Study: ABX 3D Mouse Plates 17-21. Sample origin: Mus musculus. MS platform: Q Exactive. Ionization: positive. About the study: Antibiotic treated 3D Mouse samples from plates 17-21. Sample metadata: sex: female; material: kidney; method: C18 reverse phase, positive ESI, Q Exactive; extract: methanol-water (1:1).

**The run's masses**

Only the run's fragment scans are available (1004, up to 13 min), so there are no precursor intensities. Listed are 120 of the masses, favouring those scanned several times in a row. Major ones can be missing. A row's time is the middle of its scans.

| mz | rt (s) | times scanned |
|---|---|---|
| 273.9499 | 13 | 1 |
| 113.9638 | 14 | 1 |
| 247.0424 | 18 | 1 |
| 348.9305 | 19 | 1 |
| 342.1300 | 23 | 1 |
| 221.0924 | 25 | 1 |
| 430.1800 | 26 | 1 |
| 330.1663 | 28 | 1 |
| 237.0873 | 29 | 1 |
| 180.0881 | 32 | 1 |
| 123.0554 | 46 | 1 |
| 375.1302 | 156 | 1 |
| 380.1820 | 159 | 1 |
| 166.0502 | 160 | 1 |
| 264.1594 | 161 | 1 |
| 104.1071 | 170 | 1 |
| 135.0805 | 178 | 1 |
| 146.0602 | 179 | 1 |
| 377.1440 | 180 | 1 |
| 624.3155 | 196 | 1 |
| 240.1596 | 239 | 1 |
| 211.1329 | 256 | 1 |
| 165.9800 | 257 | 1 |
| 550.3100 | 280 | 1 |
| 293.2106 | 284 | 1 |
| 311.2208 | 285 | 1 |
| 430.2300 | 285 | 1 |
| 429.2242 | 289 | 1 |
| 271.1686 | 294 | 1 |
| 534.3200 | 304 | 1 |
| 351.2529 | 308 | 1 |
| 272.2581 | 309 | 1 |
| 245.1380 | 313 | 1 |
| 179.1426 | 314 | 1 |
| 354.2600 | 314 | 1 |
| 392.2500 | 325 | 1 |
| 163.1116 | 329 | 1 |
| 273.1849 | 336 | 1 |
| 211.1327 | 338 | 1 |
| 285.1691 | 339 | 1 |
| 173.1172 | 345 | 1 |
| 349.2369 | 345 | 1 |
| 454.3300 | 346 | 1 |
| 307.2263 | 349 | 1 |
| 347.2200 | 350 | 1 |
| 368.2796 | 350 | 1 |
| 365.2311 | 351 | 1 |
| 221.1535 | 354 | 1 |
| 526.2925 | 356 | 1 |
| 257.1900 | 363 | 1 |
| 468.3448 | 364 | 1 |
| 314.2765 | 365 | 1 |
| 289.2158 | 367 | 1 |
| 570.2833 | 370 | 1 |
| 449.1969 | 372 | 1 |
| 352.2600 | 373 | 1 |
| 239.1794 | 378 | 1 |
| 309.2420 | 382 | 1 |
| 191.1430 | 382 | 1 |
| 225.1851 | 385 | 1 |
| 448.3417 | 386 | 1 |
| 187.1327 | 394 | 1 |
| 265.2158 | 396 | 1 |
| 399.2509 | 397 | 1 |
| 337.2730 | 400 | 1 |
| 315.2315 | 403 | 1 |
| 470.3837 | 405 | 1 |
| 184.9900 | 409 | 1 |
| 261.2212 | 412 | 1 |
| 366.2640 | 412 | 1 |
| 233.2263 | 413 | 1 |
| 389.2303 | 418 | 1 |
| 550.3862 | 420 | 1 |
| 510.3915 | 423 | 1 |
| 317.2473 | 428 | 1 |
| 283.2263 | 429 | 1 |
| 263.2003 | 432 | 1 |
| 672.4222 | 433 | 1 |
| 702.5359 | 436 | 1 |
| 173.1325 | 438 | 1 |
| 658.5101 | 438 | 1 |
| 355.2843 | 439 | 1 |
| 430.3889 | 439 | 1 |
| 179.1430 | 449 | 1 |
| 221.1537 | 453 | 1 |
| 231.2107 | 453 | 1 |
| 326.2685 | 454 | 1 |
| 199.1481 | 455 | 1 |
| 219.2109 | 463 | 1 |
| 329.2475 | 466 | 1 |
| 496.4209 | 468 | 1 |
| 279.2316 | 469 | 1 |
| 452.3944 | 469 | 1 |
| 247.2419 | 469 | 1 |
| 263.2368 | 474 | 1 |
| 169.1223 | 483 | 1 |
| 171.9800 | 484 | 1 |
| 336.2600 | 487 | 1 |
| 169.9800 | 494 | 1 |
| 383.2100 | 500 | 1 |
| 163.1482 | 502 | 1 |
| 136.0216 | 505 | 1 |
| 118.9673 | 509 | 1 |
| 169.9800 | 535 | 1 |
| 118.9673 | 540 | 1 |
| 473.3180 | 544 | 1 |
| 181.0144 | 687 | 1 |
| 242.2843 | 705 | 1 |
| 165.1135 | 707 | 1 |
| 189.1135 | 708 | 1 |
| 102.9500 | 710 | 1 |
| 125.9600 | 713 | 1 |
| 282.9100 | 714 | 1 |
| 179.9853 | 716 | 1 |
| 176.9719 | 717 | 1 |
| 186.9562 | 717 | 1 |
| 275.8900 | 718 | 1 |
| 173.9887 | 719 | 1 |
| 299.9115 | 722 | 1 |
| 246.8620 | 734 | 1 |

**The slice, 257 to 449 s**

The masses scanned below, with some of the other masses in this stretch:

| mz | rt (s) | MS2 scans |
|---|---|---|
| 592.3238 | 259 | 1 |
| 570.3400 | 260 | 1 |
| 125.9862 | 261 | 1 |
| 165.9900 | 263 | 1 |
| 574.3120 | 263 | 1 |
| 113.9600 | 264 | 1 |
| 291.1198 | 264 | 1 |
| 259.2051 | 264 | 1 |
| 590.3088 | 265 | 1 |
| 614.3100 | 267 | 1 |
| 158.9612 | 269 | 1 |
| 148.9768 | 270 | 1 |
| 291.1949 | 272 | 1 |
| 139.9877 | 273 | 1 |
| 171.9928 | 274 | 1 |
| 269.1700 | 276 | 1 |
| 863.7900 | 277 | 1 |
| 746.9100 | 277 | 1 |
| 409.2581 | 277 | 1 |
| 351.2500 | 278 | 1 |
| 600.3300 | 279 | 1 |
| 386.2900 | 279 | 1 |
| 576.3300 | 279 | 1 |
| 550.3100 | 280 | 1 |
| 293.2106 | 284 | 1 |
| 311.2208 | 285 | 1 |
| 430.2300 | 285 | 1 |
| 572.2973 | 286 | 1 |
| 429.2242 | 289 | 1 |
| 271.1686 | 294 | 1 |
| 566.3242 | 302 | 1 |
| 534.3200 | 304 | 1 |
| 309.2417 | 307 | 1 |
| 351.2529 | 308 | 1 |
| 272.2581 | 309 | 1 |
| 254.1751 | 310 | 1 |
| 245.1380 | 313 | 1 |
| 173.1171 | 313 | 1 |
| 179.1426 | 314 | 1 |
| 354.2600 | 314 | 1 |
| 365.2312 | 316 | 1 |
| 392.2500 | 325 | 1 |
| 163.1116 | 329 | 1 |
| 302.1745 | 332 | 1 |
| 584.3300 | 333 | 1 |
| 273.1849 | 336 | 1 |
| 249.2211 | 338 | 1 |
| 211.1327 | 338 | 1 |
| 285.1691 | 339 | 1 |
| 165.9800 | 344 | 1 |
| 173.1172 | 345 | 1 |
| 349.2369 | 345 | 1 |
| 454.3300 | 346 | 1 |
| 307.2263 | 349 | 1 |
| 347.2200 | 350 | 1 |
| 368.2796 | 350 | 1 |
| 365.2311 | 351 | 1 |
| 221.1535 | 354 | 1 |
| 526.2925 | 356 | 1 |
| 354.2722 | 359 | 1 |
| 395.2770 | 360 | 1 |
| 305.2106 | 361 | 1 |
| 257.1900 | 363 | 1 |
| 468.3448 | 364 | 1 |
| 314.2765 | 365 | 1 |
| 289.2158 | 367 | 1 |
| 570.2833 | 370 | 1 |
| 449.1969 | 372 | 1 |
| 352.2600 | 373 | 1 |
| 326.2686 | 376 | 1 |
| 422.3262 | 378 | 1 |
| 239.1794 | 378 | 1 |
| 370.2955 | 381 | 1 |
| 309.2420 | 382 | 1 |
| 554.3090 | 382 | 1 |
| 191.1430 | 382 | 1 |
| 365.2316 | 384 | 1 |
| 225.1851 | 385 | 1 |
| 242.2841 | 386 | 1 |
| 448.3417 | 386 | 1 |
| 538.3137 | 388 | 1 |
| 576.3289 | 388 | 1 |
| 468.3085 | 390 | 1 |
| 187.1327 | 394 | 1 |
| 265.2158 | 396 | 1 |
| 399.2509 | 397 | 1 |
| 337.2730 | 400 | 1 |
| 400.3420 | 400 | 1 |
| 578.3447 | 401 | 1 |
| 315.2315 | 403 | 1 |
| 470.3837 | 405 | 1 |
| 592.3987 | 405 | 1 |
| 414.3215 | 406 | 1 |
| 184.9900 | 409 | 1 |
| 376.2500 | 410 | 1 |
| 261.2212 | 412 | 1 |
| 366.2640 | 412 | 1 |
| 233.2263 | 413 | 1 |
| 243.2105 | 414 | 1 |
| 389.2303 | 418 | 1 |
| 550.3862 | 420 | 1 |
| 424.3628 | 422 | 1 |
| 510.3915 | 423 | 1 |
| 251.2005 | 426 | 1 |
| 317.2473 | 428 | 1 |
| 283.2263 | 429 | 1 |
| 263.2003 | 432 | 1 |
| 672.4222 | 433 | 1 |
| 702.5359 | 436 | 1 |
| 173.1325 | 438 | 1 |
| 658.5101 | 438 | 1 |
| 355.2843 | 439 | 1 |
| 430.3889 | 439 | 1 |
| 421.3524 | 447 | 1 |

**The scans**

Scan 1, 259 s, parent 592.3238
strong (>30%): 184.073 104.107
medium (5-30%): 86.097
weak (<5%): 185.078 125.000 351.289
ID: [M+H]+ of C28H50NO10P; a weak lead is 2-(prostaglandin H2)-glycero-3-phosphocholine, CCCCCC(O)C=CC1C2CC(OO2)C1CC=CCCCC(=O)OC(CO)COP(=O)([O-])OCC[N+](C)(C)C or something close to it. Estimated probability 0.51. Likely class: Fatty Acyls.
Ranked candidates for C28H50NO10P [M+H]+:
2-(prostaglandin H2)-glycero-3-phosphocholine, CCCCCC(O)C=CC1C2CC(OO2)C1CC=CCCCC(=O)OC(CO)COP(=O)([O-])OCC[N+](C)(C)C 0.16
2-(prostaglandin E2)-glycero-3-phosphocholine, CCCCCC(O)C=CC1C(O)CC(=O)C1CC=CCCCC(=O)OC(CO)COP(=O)([O-])OCC[N+](C)(C)C 0.12
other 0.72
Peak assignments:
184.073: C5H15NO4P+
104.107: C5H14NO+
86.097: C5H12N+

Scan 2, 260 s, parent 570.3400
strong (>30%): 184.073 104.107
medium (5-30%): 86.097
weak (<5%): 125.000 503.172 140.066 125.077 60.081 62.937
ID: Tentatively the lipid LPC 18:1;O3 (C26H52NO10P, [M+H]+). Estimated probability 0.94.
Peak assignments:
184.073: C5H15NO4P+
125.000: C2H6O4P+
104.107: C5H14NO+
86.097: C5H12N+

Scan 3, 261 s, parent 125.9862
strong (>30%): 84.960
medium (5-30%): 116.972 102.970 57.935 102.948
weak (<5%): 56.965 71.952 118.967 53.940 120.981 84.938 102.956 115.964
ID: Likely inorganic or metal-containing ion. Estimated probability 0.80.

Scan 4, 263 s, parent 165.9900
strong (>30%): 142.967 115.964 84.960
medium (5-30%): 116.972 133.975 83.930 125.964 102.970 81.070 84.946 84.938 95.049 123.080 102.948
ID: Likely inorganic or metal-containing ion. Estimated probability 0.80.

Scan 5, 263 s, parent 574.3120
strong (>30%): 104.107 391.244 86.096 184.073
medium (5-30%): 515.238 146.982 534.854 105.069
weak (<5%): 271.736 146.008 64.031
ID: Tentatively the lipid LPC 18:2;O2 (C26H50NO9P, [M+Na]+). Estimated probability 0.79.
Peak assignments:
515.238: C23H41NaO9P+ loss of C3H9N
391.244: C21H36NaO5+ loss of C5H14NO4P
146.982: C2H5NaO4P+
146.008: C4H4NO5+
105.069: C8H9+
104.107: C5H14NO+
86.096: C5H12N+

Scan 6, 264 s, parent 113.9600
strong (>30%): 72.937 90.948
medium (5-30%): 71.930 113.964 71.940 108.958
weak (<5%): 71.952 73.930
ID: Likely inorganic or metal-containing ion. Estimated probability 0.80.

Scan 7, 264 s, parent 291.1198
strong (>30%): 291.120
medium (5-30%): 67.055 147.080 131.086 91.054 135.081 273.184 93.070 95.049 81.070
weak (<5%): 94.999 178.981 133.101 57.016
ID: Ion formula probably C14H20NaO5+. Estimated probability 0.68.
Peak assignments:
291.120: C14H20NaO5+ precursor
147.080: C10H11O+ loss of C4H9NaO4
135.081: C9H11O+ loss of C5H9NaO4
133.101: C10H13+ loss of C4H7NaO5
131.086: C10H11+ loss of C4H9NaO5
95.049: C6H7O+ loss of C8H13NaO4
93.070: C7H9+ loss of C7H11NaO5
91.054: C7H7+
81.070: C6H9+
67.055: C5H7+

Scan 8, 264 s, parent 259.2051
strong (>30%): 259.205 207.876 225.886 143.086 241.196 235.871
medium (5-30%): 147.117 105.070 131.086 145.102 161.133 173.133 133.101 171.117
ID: Ion formula C18H27O+; adduct and structure open. Estimated probability 1.00.
Peak assignments:
259.205: C18H27O+ precursor
173.133: C13H17+ loss of C5H10O
171.117: C13H15+ loss of C5H12O
161.133: C12H17+ loss of C6H10O
147.117: C11H15+ loss of C7H12O
145.102: C11H13+ loss of C7H14O
143.086: C11H11+ loss of C7H16O
133.101: C10H13+ loss of C8H14O
131.086: C10H11+ loss of C8H16O
105.070: C8H9+ loss of C10H18O

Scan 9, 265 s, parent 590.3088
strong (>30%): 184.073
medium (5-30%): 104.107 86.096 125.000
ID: Ion formula probably C28H49NO10P+. Estimated probability 0.75.
Peak assignments:
184.073: C5H15NO4P+
125.000: C2H6O4P+
104.107: C5H14NO+
86.096: C5H12N+

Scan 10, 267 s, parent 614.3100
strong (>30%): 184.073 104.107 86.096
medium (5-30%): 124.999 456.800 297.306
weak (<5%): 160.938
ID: Ion formula probably C30H49NO10P+. Estimated probability 0.90.
Peak assignments:
184.073: C5H15NO4P+
124.999: C2H6O4P+
104.107: C5H14NO+
86.096: C5H12N+

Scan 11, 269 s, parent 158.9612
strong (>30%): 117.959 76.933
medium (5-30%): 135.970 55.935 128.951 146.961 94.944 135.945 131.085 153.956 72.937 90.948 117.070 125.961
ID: Likely inorganic or metal-containing ion. Estimated probability 0.80.

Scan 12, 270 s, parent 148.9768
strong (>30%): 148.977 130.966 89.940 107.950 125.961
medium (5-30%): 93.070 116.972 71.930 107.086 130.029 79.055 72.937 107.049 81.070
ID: Likely inorganic or metal-containing ion. Estimated probability 0.80.

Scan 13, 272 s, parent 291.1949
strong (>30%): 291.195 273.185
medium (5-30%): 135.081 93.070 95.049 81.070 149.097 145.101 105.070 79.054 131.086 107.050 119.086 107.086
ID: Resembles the [M+H]+ spectrum of FA 18:4;O (m/z 293.2111); the precursor differs by -H2. Ion C18H27O3+, neutral C18H26O3. Treat the relationship as a lead only.
Peak assignments:
291.195: C18H27O3+ precursor
273.185: C18H25O2+ loss of H2O
145.101: C11H13+ loss of C7H14O3
135.081: C9H11O+ loss of C9H16O2
131.086: C10H11+ loss of C8H16O3
119.086: C9H11+ loss of C9H16O3
107.086: C8H11+ loss of C10H16O3
107.050: C7H7O+ loss of C11H20O2
105.070: C8H9+ loss of C10H18O3
95.049: C6H7O+ loss of C12H20O2
93.070: C7H9+ loss of C11H18O3
81.070: C6H9+
79.054: C6H7+

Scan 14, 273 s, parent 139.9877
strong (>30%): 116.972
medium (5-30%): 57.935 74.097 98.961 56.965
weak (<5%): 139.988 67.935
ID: Likely inorganic or metal-containing ion. Estimated probability 0.80.

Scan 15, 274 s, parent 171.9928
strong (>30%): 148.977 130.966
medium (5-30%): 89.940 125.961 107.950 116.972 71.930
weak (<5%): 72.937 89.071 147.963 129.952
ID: Likely inorganic or metal-containing ion. Estimated probability 0.80.

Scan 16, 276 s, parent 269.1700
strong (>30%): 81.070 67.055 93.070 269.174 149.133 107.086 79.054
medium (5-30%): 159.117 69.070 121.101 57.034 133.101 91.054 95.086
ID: By mass alone: 149.133 C11H17+, 133.101 C10H13+, 107.086 C8H11+, 95.086 C7H11+, 93.070 C7H9+, 91.054 C7H7+, 81.070 C6H9+, 79.054 C6H7+, 69.070 C5H9+, 67.055 C5H7+, 57.034 C3H5O+.

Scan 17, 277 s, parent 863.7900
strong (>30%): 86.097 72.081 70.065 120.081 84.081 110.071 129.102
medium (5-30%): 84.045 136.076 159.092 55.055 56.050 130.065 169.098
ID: By mass alone: 159.092 C10H11N2+, 136.076 C8H10NO+, 130.065 C9H8N+, 120.081 C8H10N+, 110.071 C5H8N3+, 86.097 C5H12N+, 84.081 C5H10N+, 84.045 C4H6NO+, 72.081 C4H10N+, 70.065 C4H8N+, 56.050 C3H6N+, 55.055 C4H7+.

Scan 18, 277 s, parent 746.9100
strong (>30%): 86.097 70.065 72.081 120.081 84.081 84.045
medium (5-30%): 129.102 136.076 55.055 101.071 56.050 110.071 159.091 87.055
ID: By mass alone: 159.091 C10H11N2+, 136.076 C8H10NO+, 129.102 C6H13N2O+, 120.081 C8H10N+, 110.071 C5H8N3+, 101.071 C4H9N2O+, 87.055 C3H7N2O+, 86.097 C5H12N+, 84.081 C5H10N+, 84.045 C4H6NO+, 72.081 C4H10N+, 70.065 C4H8N+, 56.050 C3H6N+, 55.055 C4H7+.

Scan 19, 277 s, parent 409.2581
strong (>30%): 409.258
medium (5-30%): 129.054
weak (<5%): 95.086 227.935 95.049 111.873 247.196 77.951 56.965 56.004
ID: Ion formula probably C23H37O6+. Estimated probability 0.72.
Ranked candidates for C23H36O6 [M+H]+:
CC(C(=O)OOC(=O)CCC1C2CC3CC(C2)CC1C3)C(C)C(=O)OC(C)(C)C 0.11
other 0.89
Peak assignments:
409.258: C23H37O6+ precursor
129.054: C6H9O3+
95.086: C7H11+
95.049: C6H7O+

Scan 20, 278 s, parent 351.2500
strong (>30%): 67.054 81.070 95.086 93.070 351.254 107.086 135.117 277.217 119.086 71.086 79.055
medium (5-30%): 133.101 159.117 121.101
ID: Candidate ion formulas, none certain: C19H36NaO4+, score 0.14. By mass alone: 135.117 C10H15+, 133.101 C10H13+, 121.101 C9H13+, 119.086 C9H11+, 107.086 C8H11+, 95.086 C7H11+, 93.070 C7H9+, 81.070 C6H9+, 79.055 C6H7+, 71.086 C5H11+, 67.054 C5H7+.

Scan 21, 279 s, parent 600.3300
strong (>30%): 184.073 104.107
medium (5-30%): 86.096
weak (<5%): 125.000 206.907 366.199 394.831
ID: Ion C30H51NO9P+, likely [M+H]+ of C30H50NO9P; structure open. Estimated probability 0.71. Likely class: Glycerophospholipids.
Peak assignments:
184.073: C5H15NO4P+
125.000: C2H6O4P+
104.107: C5H14NO+
86.096: C5H12N+

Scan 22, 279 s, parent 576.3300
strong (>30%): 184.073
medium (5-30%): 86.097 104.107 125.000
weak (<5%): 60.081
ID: Ion C28H51NO9P+, likely [M+H]+ of C28H50NO9P; structure open. Estimated probability 0.96. Likely class: Glycerophospholipids.
Peak assignments:
184.073: C5H15NO4P+
125.000: C2H6O4P+
104.107: C5H14NO+
86.097: C5H12N+

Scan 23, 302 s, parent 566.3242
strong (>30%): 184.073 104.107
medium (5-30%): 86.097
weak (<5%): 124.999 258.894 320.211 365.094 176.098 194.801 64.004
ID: Ion formula C28H50NNaO7P+; adduct and structure open. Estimated probability 0.98. Likely class: Glycerophospholipids.
Peak assignments:
104.107: C5H14NO+
86.097: C5H12N+

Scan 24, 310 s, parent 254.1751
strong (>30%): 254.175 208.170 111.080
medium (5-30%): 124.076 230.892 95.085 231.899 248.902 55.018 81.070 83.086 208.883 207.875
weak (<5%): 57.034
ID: Ion formula C14H24NO3+; adduct and structure open. Estimated probability 0.99.
Peak assignments:
254.175: C14H24NO3+ precursor
208.170: C13H22NO+ loss of CH2O2
124.076: C7H10NO+ loss of C7H14O2
111.080: C7H11O+ loss of C7H13NO2
95.085: C7H11+ loss of C7H13NO3
83.086: C6H11+ loss of C8H13NO3
81.070: C6H9+ loss of C8H15NO3
57.034: C3H5O+ loss of C11H19NO2
55.018: C3H3O+ loss of C11H21NO2

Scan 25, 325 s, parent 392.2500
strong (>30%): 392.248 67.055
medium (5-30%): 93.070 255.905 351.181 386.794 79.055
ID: Ion formula probably C26H35NP+.

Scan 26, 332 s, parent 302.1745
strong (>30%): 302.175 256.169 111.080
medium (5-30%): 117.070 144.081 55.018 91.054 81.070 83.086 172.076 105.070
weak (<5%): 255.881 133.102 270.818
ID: Ion C18H24NO3+, likely [M+H]+ of C18H23NO3; structure open. Estimated probability 0.75.
Peak assignments:
302.175: C18H24NO3+ precursor
256.169: C17H22NO+ loss of CH2O2
172.076: C11H10NO+ loss of C7H14O2
144.081: C10H10N+ loss of C8H14O3
133.102: C10H13+ loss of C8H11NO3
117.070: C9H9+ loss of C9H15NO3
111.080: C7H11O+ loss of C11H13NO2
105.070: C8H9+ loss of C10H15NO3
91.054: C7H7+
83.086: C6H11+
81.070: C6H9+
55.018: C3H3O+

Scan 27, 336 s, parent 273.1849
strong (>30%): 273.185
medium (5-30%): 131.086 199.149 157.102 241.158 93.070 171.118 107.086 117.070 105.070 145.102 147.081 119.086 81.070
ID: Ion formula C18H25O2+; adduct and structure open. Estimated probability 1.00.
Peak assignments:
273.185: C18H25O2+ precursor
241.158: C17H21O+ loss of CH4O
199.149: C15H19+ loss of C3H6O2
171.118: C13H15+ loss of C5H10O2
157.102: C12H13+ loss of C6H12O2
147.081: C10H11O+ loss of C8H14O
131.086: C10H11+ loss of C8H14O2
119.086: C9H11+ loss of C9H14O2
117.070: C9H9+ loss of C9H16O2
107.086: C8H11+ loss of C10H14O2
105.070: C8H9+ loss of C10H16O2
93.070: C7H9+ loss of C11H16O2
81.070: C6H9+ loss of C12H16O2

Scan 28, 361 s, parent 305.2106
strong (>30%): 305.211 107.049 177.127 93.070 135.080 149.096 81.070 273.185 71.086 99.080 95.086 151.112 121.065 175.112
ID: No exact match. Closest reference: FA 18:3;O2 ([M+H-H2O]+ 293.2111), shifted by +12.0000 (+C). That gives C19H29O3+. The link is tentative.
Peak assignments:
305.211: C19H29O3+ precursor
177.127: C12H17O+ loss of C7H12O2
175.112: C12H15O+ loss of C7H14O2
149.096: C10H13O+ loss of C9H16O2
135.080: C9H11O+ loss of C10H18O2
121.065: C8H9O+ loss of C11H20O2
107.049: C7H7O+ loss of C12H22O2
99.080: C6H11O+
95.086: C7H11+
93.070: C7H9+
81.070: C6H9+
71.086: C5H11+

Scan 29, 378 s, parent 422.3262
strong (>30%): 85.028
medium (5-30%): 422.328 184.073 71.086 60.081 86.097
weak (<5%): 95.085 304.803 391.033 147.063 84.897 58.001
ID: Ion formula C25H44NO4+; adduct and structure open. Estimated probability 1.00. Likely class: Fatty Acyls.
Peak assignments:
422.328: C25H44NO4+ precursor
95.085: C7H11+
86.097: C5H12N+
85.028: C4H5O2+
71.086: C5H11+
60.081: C3H10N+

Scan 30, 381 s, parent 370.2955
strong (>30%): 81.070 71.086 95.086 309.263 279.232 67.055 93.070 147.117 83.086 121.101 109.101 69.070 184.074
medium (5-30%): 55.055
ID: Level 4: C21H36O4 | [M+NH4]+.
Peak assignments:
279.232: C18H31O2+ loss of C3H9NO2
147.117: C11H15+
121.101: C9H13+
109.101: C8H13+
95.086: C7H11+
93.070: C7H9+
83.086: C6H11+
81.070: C6H9+
71.086: C5H11+
69.070: C5H9+
67.055: C5H7+
55.055: C4H7+

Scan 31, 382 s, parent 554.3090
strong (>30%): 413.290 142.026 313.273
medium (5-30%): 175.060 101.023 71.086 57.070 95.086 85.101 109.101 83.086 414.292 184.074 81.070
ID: Ion formula C25H49NO10P+; adduct and structure open. Estimated probability 1.00. Likely class: Glycerophospholipids.
Peak assignments:
413.290: C23H41O6+ loss of C2H8NO4P
313.273: C19H37O3+
184.074: C5H15NO4P+
175.060: C7H11O5+
142.026: C2H9NO4P+
109.101: C8H13+
101.023: C4H5O3+
95.086: C7H11+
85.101: C6H13+
83.086: C6H11+
81.070: C6H9+
71.086: C5H11+
57.070: C4H9+

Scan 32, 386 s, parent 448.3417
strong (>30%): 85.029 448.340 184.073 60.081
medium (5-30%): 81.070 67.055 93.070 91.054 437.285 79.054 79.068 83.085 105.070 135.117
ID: By mass alone: 135.117 C10H15+, 105.070 C8H9+, 93.070 C7H9+, 91.054 C7H7+, 85.029 C4H5O2+, 83.085 C6H11+, 81.070 C6H9+, 79.054 C6H7+, 67.055 C5H7+, 60.081 C3H10N+.

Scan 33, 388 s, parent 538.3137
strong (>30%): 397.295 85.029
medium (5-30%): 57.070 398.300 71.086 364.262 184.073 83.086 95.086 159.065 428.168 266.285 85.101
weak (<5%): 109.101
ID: Ion formula C25H49NO9P+; adduct and structure open. Estimated probability 0.95. Likely class: Glycerophospholipids.
Peak assignments:
397.295: C23H41O5+ loss of C2H8NO4P
364.262: C18H39NO4P+ loss of C7H10O5
266.285: C18H36N+
184.073: C5H15NO4P+
159.065: C7H11O4+
109.101: C8H13+
95.086: C7H11+
85.101: C6H13+
85.029: C4H5O2+
83.086: C6H11+
71.086: C5H11+
57.070: C4H9+

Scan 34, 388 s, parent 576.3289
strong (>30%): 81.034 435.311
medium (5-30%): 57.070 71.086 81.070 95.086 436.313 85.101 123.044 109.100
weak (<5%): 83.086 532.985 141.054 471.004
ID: Ion formula C28H51NO9P+; adduct and structure open. Estimated probability 0.90.
Peak assignments:
435.311: C26H43O5+ loss of C2H8NO4P
141.054: C7H9O3+
123.044: C7H7O2+
109.100: C8H13+
95.086: C7H11+
85.101: C6H13+
83.086: C6H11+
81.070: C6H9+
81.034: C5H5O+
71.086: C5H11+
57.070: C4H9+

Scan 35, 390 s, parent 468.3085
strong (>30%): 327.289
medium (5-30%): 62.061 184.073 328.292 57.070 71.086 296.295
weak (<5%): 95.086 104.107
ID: Ion formula C22H47NO7P+; adduct and structure open. Estimated probability 1.00. Likely class: Glycerophospholipids.
Peak assignments:
327.289: C20H39O3+ loss of C2H8NO4P
296.295: C19H38NO+ loss of C3H9O6P
184.073: C5H15NO4P+
95.086: C7H11+
71.086: C5H11+
62.061: C2H8NO+
57.070: C4H9+

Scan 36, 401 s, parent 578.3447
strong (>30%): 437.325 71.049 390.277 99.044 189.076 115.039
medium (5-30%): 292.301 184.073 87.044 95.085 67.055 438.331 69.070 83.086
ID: Ion formula C28H53NO9P+; adduct and structure open. Estimated probability 0.95. Likely class: Glycerophospholipids.
Peak assignments:
437.325: C26H45O5+ loss of C2H8NO4P
390.277: C20H41NO4P+ loss of C8H12O5
292.301: C20H38N+
189.076: C8H13O5+
184.073: C5H15NO4P+
115.039: C5H7O3+
99.044: C5H7O2+
95.085: C7H11+
87.044: C4H7O2+
83.086: C6H11+
71.049: C4H7O+
69.070: C5H9+
67.055: C5H7+

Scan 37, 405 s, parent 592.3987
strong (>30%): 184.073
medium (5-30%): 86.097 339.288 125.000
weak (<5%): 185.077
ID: Probably PC 22:1, C30H58NO8P, as [M+H]+. Estimated probability 0.86.
Peak assignments:
339.288: C21H39O3+
184.073: C5H15NO4P+
125.000: C2H6O4P+
86.097: C5H12N+

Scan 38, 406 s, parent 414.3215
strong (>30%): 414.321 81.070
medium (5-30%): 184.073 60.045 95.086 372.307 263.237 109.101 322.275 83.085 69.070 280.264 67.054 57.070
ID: By mass alone: 109.101 C8H13+, 95.086 C7H11+, 83.085 C6H11+, 81.070 C6H9+, 69.070 C5H9+, 67.054 C5H7+, 60.045 C2H6NO+, 57.070 C4H9+.

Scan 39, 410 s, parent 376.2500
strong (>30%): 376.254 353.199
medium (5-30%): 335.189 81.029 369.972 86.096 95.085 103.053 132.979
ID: By mass alone: 95.085 C7H11+, 86.096 C5H12N+.

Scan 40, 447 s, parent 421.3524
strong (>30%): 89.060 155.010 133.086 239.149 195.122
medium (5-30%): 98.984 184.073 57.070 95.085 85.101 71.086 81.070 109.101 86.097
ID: Ion C23H49O6+, likely [M+H]+ of C23H48O6; structure open. Estimated probability 0.90. Likely class: Organooxygen compounds.
Ranked candidates for C23H48O6 [M+H]+:
2-[2-[2-[2-(2-tridecoxyethoxy)ethoxy]ethoxy]ethoxy]ethanol, CCCCCCCCCCCCCOCCOCCOCCOCCOCCO 0.12
CCCCCCCCCCCC(C)OCCOCCOCCOCCOCCO (in silico) 0.03
other 0.85
Peak assignments:
239.149: C10H23O6+ loss of C13H26
195.122: C8H19O5+
109.101: C8H13+
95.085: C7H11+
85.101: C6H13+
81.070: C6H9+
71.086: C5H11+
57.070: C4H9+

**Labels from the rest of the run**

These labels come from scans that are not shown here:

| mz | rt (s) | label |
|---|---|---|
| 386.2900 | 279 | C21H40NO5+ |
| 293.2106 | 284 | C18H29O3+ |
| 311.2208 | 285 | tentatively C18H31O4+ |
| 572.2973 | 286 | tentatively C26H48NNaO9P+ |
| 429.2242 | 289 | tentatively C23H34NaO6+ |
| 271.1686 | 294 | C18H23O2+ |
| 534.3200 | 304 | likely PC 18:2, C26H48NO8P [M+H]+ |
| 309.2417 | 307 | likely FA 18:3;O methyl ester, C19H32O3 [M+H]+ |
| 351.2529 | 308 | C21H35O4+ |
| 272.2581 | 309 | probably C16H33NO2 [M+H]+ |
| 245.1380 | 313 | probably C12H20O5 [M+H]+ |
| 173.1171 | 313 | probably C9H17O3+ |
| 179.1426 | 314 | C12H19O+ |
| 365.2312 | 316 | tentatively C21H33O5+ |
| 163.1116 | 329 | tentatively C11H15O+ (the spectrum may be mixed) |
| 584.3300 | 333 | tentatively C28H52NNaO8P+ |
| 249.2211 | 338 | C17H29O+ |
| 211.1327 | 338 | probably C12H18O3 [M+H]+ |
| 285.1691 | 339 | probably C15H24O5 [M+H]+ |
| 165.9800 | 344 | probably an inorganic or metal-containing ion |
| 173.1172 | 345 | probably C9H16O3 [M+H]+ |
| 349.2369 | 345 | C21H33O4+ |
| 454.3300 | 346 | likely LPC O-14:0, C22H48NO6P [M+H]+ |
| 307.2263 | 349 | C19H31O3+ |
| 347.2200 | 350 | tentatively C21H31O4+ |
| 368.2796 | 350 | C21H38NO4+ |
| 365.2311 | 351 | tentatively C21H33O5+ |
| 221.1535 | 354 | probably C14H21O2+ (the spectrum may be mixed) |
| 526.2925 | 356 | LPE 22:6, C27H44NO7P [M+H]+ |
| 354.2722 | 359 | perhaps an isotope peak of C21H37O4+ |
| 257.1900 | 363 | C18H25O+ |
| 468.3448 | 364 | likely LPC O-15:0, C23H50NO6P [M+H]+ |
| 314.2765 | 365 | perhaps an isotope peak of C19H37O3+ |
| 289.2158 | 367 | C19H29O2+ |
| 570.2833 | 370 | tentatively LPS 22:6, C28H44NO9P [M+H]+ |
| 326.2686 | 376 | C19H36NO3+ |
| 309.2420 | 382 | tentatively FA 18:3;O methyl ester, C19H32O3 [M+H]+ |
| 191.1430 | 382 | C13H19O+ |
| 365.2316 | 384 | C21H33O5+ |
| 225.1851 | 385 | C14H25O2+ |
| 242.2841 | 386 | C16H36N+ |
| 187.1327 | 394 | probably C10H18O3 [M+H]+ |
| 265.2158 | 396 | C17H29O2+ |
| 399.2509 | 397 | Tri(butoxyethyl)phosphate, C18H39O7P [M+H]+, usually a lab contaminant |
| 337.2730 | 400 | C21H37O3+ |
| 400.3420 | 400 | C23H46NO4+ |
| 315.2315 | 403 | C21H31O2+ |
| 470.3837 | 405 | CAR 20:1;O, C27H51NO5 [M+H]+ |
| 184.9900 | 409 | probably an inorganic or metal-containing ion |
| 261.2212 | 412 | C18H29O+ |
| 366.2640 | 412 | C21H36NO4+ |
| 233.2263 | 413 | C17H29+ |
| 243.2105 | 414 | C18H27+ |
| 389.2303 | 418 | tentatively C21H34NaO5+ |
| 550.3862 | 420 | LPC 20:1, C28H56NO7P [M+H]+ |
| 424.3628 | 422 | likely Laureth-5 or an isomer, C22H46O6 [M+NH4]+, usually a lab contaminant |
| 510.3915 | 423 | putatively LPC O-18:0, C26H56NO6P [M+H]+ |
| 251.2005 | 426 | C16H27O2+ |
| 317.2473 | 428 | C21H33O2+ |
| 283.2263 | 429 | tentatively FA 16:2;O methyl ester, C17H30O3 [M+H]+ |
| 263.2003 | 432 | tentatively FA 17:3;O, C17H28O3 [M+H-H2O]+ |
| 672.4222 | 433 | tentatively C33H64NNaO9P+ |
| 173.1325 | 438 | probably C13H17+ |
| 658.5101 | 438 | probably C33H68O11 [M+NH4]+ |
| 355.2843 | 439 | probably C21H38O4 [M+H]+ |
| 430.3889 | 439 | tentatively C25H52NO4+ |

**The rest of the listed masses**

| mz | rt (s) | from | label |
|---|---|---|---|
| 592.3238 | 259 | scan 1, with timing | tentatively 2-(prostaglandin H2)-glycero-3-phosphocholine or an isomer, C28H50NO10P [M+H]+, though it may just be [M+Na]+ of the molecule that gives 570.3400 (tentatively LPC 18:1;O3) |
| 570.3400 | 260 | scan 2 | tentatively LPC 18:1;O3, C26H52NO10P [M+H]+ |
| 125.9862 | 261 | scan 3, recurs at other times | probably an inorganic or metal-containing ion (perhaps background, or a peak's tail) |
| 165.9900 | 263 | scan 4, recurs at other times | probably an inorganic or metal-containing ion (perhaps background, or a peak's tail) |
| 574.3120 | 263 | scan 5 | tentatively LPC 18:2;O2, C26H50NO9P [M+Na]+ |
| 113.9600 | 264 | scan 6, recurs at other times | probably an inorganic or metal-containing ion (perhaps background, or a peak's tail) |
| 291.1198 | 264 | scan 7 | tentatively C14H20NaO5+ |
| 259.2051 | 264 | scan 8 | C18H27O+ |
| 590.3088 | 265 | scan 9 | tentatively C28H49NO10P+ |
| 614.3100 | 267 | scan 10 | tentatively C30H49NO10P+ |
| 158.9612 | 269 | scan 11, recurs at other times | probably an inorganic or metal-containing ion (perhaps background, or a peak's tail) |
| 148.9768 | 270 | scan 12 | probably an inorganic or metal-containing ion |
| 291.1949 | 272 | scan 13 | probably C18H26O3 [M+H]+ |
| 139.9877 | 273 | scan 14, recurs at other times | probably an inorganic or metal-containing ion (perhaps background, or a peak's tail) |
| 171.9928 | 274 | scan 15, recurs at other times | probably an inorganic or metal-containing ion (perhaps background, or a peak's tail) |
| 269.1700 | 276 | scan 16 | unknown |
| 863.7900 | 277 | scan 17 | unknown |
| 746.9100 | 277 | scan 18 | unknown |
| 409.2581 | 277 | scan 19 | tentatively C23H37O6+ |
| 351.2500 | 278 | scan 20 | unknown |
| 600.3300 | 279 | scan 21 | probably C30H50NO9P [M+H]+ |
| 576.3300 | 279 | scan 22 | probably C28H50NO9P [M+H]+ |
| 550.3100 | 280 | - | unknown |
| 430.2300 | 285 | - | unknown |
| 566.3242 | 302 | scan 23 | C28H50NNaO7P+ |
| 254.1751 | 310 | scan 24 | C14H24NO3+ |
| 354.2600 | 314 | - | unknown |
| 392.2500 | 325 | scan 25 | tentatively C26H35NP+ |
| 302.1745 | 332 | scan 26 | probably C18H23NO3 [M+H]+ |
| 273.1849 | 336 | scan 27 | C18H25O2+ |
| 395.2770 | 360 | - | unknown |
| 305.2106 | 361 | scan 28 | C19H29O3+ |
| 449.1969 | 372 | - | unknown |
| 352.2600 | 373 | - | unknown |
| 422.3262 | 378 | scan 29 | C25H44NO4+ |
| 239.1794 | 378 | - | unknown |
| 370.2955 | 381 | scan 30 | probably C21H36O4 [M+NH4]+ |
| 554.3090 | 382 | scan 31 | C25H49NO10P+ |
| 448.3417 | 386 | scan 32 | unknown |
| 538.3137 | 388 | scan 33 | C25H49NO9P+ |
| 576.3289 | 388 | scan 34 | C28H51NO9P+ |
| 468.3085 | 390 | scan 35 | C22H47NO7P+ |
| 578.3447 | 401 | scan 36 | C28H53NO9P+ |
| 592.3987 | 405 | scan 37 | likely PC 22:1, C30H58NO8P [M+H]+ |
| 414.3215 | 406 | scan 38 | unknown |
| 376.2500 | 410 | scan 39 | unknown |
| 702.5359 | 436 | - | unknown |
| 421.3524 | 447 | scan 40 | probably C23H48O6 [M+H]+ |